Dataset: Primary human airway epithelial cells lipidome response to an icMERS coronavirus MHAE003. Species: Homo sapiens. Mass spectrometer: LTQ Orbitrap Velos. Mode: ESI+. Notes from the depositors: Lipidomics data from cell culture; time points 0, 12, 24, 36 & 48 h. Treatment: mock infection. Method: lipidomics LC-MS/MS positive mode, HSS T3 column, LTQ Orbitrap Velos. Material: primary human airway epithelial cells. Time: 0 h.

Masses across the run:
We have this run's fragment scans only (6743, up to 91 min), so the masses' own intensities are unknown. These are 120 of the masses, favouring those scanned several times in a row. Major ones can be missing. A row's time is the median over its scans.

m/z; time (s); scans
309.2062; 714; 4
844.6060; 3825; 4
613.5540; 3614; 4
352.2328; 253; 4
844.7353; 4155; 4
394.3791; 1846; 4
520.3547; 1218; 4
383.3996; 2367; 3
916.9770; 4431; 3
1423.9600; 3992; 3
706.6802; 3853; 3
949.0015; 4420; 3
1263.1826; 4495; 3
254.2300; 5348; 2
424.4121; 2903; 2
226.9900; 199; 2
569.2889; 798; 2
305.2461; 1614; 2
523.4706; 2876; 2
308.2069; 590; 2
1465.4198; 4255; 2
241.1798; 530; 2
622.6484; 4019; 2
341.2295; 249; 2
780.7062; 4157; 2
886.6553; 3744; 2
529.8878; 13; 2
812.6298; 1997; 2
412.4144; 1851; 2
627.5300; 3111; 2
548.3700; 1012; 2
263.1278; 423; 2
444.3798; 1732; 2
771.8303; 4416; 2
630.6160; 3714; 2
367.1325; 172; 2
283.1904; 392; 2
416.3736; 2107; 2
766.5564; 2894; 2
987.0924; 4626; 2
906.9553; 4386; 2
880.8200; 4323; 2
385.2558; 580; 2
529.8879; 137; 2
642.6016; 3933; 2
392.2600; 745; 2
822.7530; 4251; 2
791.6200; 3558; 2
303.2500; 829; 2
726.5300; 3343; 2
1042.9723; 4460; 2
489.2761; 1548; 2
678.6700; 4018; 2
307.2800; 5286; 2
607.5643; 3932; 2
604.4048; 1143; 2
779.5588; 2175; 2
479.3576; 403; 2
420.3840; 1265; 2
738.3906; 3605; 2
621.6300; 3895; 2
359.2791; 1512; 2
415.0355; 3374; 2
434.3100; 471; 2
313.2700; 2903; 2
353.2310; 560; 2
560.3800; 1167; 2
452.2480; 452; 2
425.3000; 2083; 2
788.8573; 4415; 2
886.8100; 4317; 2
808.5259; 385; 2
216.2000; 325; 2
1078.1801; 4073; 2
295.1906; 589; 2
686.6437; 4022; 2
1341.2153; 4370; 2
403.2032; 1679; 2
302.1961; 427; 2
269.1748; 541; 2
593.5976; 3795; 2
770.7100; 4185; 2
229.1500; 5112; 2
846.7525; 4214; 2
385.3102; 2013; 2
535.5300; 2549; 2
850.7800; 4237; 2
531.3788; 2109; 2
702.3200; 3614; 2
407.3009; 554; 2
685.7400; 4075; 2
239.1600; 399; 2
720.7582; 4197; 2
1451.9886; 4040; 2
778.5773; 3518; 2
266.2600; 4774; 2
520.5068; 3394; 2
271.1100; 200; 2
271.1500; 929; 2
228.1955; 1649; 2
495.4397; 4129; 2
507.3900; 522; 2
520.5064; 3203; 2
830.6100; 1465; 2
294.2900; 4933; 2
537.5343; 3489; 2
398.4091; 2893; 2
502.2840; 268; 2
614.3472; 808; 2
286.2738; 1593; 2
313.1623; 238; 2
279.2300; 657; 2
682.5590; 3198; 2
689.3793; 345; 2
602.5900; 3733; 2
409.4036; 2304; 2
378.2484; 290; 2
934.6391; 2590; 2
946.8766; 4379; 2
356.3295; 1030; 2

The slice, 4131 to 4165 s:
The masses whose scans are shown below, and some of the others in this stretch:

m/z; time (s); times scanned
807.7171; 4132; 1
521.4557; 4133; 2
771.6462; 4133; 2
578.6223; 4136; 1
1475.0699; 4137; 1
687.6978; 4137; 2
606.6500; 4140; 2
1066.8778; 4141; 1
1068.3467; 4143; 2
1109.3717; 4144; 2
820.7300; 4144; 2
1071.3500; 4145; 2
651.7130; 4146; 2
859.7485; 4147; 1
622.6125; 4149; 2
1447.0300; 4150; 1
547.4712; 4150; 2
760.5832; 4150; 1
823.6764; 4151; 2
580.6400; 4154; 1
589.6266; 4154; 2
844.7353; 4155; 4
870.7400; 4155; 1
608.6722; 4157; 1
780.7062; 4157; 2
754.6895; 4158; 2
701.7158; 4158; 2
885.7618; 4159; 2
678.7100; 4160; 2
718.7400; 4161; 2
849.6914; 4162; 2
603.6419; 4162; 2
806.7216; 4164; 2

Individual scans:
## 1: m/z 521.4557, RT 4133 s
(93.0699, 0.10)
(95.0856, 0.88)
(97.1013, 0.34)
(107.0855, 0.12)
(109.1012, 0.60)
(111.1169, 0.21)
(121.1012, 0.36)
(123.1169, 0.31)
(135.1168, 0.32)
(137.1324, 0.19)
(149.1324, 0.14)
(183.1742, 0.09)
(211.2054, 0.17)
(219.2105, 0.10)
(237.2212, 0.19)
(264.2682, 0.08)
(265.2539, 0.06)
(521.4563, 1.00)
Composition C33H61O4+; not identified further. Likely class: Glycerolipids.

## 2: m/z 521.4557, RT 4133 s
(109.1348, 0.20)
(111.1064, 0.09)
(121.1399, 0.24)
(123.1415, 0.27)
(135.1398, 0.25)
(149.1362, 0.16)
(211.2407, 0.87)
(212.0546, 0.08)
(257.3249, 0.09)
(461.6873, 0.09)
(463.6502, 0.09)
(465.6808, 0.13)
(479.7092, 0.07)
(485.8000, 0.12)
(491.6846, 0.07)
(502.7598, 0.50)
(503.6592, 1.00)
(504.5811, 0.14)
Composition C33H61O4+; not identified further. A better scan would help confirm this.

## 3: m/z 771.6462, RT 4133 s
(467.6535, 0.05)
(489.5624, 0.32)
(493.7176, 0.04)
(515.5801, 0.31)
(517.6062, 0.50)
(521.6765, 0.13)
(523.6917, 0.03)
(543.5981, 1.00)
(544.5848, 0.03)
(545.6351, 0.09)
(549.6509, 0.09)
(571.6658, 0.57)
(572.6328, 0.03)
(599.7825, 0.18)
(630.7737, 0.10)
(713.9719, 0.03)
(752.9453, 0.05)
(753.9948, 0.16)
Composition C47H88NaO6+; not identified further. A better scan would help confirm this.

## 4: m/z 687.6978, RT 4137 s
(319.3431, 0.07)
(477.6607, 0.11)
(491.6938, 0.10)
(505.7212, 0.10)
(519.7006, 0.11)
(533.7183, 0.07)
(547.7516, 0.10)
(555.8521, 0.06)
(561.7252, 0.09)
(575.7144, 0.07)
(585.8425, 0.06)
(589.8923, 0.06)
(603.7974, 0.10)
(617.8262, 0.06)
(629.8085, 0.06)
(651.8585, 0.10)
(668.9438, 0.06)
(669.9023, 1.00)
Reads as inorganic or metal-containing ion.

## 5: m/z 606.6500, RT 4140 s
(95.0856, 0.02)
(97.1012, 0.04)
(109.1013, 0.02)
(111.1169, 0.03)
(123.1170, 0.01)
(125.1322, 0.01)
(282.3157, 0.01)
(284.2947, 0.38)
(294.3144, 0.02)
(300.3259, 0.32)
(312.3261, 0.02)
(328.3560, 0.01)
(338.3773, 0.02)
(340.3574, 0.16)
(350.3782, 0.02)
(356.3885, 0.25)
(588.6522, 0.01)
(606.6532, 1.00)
By mass alone: 111.1169 C8H15+, 109.1013 C8H13+, 97.1012 C7H13+, 95.0856 C7H11+. Formula candidates: C41H84NO+, score 0.14.

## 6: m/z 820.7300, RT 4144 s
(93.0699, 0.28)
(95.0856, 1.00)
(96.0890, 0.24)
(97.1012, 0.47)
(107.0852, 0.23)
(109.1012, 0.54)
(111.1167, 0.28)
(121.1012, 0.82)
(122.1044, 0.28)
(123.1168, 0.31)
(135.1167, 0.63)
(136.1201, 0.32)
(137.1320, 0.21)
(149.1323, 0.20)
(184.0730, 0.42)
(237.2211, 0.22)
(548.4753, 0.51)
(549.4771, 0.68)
By mass alone: 135.1167 C10H15+, 121.1012 C9H13+, 109.1012 C8H13+, 97.1012 C7H13+, 95.0856 C7H11+.

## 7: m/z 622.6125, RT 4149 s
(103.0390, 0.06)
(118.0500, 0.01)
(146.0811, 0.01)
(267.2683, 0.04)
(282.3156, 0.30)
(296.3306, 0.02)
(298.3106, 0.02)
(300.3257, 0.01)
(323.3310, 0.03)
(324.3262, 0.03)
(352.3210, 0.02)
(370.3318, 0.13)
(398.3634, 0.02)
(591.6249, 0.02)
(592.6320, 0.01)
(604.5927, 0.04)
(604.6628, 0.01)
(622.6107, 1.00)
Tentative composition C40H80NO3+. A better scan would help confirm this.

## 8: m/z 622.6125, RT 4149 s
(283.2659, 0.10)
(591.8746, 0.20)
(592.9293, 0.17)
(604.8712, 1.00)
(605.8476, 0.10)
Tentative composition C40H80NO3+.

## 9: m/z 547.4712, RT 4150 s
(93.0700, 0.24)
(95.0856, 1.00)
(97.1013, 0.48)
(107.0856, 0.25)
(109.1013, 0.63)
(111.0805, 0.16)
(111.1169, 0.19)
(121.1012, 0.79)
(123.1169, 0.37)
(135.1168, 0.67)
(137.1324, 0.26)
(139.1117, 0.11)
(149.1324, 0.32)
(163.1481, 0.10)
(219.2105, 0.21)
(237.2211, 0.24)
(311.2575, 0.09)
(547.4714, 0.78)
Likely formula C35H64O5 ([M+H-H2O]+, ion C35H63O4+). Likely class: Glycerolipids.

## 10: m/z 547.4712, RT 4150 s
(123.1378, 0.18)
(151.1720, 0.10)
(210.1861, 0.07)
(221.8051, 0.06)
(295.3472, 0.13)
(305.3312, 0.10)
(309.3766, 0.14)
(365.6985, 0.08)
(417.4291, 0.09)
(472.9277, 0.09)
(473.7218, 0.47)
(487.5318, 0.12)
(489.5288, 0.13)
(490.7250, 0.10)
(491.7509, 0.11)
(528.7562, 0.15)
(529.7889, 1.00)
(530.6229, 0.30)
Composition C35H63O4+; not identified further. A better scan would help confirm this.

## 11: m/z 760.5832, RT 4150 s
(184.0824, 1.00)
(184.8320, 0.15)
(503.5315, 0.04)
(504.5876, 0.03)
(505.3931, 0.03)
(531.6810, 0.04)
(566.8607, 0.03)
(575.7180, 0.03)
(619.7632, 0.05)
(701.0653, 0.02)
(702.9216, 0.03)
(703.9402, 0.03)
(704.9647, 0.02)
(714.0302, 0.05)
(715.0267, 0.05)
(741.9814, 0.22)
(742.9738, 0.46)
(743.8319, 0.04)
Composition C42H83NO8P+; not identified further.

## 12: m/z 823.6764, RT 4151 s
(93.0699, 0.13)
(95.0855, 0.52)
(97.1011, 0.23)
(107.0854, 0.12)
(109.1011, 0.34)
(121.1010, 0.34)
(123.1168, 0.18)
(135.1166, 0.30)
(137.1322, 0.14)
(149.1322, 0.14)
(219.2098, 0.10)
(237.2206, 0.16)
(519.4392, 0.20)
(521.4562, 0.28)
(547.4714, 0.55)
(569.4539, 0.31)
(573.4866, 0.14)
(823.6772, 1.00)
Tentative composition C51H92NaO6+.

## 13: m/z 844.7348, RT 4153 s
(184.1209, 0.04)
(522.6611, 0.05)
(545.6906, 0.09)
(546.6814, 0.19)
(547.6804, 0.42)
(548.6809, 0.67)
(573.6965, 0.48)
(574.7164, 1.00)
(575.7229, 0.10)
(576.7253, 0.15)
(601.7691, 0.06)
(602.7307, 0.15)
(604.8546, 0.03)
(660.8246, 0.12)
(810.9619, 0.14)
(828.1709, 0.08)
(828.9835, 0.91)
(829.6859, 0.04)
Tentative composition C53H98NO6+. A better scan would help confirm this.

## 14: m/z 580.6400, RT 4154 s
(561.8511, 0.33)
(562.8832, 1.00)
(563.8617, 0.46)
Reads as inorganic or metal-containing ion. A better scan would help confirm this.

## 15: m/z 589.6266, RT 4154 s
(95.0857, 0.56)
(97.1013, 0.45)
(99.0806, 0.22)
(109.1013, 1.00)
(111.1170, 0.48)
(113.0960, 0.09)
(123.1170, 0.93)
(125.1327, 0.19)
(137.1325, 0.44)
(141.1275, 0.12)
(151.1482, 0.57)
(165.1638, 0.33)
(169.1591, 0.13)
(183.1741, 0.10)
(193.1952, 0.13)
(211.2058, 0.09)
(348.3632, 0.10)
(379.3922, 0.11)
By mass alone: 151.1482 C11H19+, 123.1170 C9H15+, 111.1170 C8H15+, 109.1013 C8H13+, 95.0857 C7H11+. Formula candidates: C41H81O+, score 0.86. The first would be C41H80O as [M+H]+.

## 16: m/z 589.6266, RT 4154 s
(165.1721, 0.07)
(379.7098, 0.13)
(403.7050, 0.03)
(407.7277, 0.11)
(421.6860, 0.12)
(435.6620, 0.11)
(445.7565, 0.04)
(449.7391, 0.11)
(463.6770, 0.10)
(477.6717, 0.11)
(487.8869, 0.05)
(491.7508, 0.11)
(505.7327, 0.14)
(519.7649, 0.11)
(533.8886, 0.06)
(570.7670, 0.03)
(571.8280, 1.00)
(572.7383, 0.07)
Reads as inorganic or metal-containing ion.

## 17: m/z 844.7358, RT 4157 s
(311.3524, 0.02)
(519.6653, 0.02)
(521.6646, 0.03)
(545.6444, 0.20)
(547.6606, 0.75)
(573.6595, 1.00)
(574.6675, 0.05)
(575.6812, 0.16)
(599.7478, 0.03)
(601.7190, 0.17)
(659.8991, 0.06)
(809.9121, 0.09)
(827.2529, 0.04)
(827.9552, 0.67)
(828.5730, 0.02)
Composition C53H98NO6+; not identified further. A better scan would help confirm this.

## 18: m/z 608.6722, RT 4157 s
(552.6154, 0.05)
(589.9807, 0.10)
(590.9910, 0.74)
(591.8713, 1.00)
Reads as inorganic or metal-containing ion.

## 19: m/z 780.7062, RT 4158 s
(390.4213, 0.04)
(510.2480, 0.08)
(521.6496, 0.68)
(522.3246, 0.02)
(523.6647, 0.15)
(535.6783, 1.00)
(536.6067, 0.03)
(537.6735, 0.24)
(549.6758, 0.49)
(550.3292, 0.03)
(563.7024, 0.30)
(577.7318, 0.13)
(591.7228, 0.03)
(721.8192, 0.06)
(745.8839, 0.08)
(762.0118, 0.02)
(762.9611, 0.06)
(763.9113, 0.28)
Composition C48H94NO6+; not identified further. A better scan would help confirm this.

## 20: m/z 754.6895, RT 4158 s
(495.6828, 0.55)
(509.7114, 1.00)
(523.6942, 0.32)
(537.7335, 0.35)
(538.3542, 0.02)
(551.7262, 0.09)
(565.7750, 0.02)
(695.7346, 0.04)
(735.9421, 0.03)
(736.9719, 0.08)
Composition C46H92NO6+; not identified further. A better scan would help confirm this. Some main peaks are unassigned, so the spectrum may be mixed.

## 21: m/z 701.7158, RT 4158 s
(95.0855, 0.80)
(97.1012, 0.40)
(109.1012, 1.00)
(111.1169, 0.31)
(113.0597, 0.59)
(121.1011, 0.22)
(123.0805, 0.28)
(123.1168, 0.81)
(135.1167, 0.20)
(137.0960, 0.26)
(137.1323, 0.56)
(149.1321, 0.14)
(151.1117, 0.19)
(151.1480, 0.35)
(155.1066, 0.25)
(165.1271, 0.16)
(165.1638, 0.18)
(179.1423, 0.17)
By mass alone: 137.1323 C10H17+, 123.1168 C9H15+, 109.1012 C8H13+, 97.1012 C7H13+, 95.0855 C7H11+. Formula candidates: C48H93O2+, score 0.74.

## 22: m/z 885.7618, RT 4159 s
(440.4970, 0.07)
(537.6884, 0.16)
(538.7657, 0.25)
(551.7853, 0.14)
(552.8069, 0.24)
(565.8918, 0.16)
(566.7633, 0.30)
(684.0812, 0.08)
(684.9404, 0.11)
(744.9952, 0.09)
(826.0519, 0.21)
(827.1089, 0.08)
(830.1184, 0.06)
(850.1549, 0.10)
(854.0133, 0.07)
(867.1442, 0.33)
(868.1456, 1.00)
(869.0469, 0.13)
Composition C55H101N2O6+; not identified further. Another ion of the same compound would help confirm this.

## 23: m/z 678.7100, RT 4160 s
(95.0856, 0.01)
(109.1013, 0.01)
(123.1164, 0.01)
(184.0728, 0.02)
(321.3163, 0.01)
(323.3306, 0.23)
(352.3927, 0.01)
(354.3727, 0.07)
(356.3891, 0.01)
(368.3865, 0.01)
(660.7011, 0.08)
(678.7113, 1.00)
Precursor loses H2O to 660.7011. Tentative composition C45H92NO2+.

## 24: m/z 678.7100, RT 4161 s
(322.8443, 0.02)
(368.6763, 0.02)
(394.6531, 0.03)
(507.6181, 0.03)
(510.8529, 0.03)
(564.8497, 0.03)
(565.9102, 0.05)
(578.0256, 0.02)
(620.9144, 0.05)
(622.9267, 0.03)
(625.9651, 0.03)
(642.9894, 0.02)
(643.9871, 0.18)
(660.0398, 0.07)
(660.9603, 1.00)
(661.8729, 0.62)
Reads as inorganic or metal-containing ion.

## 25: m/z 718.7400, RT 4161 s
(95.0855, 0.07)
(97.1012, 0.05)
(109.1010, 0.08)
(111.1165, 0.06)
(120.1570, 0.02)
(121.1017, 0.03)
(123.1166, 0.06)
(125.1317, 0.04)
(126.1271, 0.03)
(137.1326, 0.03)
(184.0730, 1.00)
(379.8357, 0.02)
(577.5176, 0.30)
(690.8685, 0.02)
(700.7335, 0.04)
By mass alone: 123.1166 C9H15+, 111.1165 C8H15+, 109.1010 C8H13+, 97.1012 C7H13+, 95.0855 C7H11+.

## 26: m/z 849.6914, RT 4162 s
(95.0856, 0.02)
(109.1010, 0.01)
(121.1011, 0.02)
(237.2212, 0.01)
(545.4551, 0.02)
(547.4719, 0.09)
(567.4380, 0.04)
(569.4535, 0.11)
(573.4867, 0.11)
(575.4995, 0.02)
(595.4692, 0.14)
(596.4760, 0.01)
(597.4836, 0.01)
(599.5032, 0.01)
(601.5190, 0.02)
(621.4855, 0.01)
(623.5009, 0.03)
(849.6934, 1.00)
Tentative composition C53H94NaO6+.

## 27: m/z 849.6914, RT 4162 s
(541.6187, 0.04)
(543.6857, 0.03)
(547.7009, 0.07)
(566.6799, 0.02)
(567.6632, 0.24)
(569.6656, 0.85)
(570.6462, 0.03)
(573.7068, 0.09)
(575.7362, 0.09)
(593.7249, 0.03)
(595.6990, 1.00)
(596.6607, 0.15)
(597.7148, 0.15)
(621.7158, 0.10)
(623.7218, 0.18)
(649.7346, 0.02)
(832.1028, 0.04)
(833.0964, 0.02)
Tentative composition C53H94NaO6+. A better scan would help confirm this.

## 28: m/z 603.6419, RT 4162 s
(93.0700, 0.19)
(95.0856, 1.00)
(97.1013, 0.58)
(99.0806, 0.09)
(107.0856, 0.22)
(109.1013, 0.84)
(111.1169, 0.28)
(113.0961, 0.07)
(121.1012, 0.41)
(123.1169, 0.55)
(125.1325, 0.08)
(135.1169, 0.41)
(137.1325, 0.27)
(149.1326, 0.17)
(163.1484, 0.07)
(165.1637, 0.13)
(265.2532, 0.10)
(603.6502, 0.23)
Tentative composition C42H83O+. A better scan would help confirm this.

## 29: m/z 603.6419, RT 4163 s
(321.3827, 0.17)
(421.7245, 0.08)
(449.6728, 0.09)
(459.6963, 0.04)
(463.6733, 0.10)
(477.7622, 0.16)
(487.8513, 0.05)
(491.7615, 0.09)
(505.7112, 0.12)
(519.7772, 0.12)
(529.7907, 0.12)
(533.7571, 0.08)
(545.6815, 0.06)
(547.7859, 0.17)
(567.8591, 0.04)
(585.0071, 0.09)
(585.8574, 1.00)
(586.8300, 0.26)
Reads as inorganic or metal-containing ion.

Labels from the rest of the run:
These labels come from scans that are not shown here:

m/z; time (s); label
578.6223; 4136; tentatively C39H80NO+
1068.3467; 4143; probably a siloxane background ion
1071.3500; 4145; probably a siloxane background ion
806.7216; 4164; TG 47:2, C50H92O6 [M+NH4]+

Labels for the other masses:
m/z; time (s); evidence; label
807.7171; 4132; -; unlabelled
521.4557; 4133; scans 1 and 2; C33H61O4+
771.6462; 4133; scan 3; probably C47H88NaO6+
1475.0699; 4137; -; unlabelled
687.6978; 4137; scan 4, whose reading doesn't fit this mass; unlabelled
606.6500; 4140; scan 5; unlabelled
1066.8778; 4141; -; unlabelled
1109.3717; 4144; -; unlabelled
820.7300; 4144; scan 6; unlabelled
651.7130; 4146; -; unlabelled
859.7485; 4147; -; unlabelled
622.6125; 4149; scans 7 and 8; tentatively C40H80NO3+
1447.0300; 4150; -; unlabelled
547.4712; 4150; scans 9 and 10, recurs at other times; probably C35H64O5 [M+H-H2O]+ (perhaps background, or a peak's tail)
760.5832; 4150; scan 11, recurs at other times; probably C42H83NO8P+ (perhaps background, or a peak's tail)
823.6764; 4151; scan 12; tentatively C51H92NaO6+
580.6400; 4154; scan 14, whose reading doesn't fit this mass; unlabelled
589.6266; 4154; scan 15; unlabelled
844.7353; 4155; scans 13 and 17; tentatively C53H98NO6+
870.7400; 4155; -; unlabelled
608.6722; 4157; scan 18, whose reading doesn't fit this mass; unlabelled
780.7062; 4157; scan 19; probably C48H94NO6+
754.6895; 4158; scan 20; probably C46H92NO6+ (the spectrum may be mixed)
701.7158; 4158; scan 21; unlabelled
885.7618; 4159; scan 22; probably C55H101N2O6+
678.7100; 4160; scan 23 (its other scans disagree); tentatively C45H92NO2+
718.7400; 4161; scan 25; unlabelled
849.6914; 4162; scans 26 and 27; tentatively C53H94NaO6+
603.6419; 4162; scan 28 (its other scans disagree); tentatively C42H83O+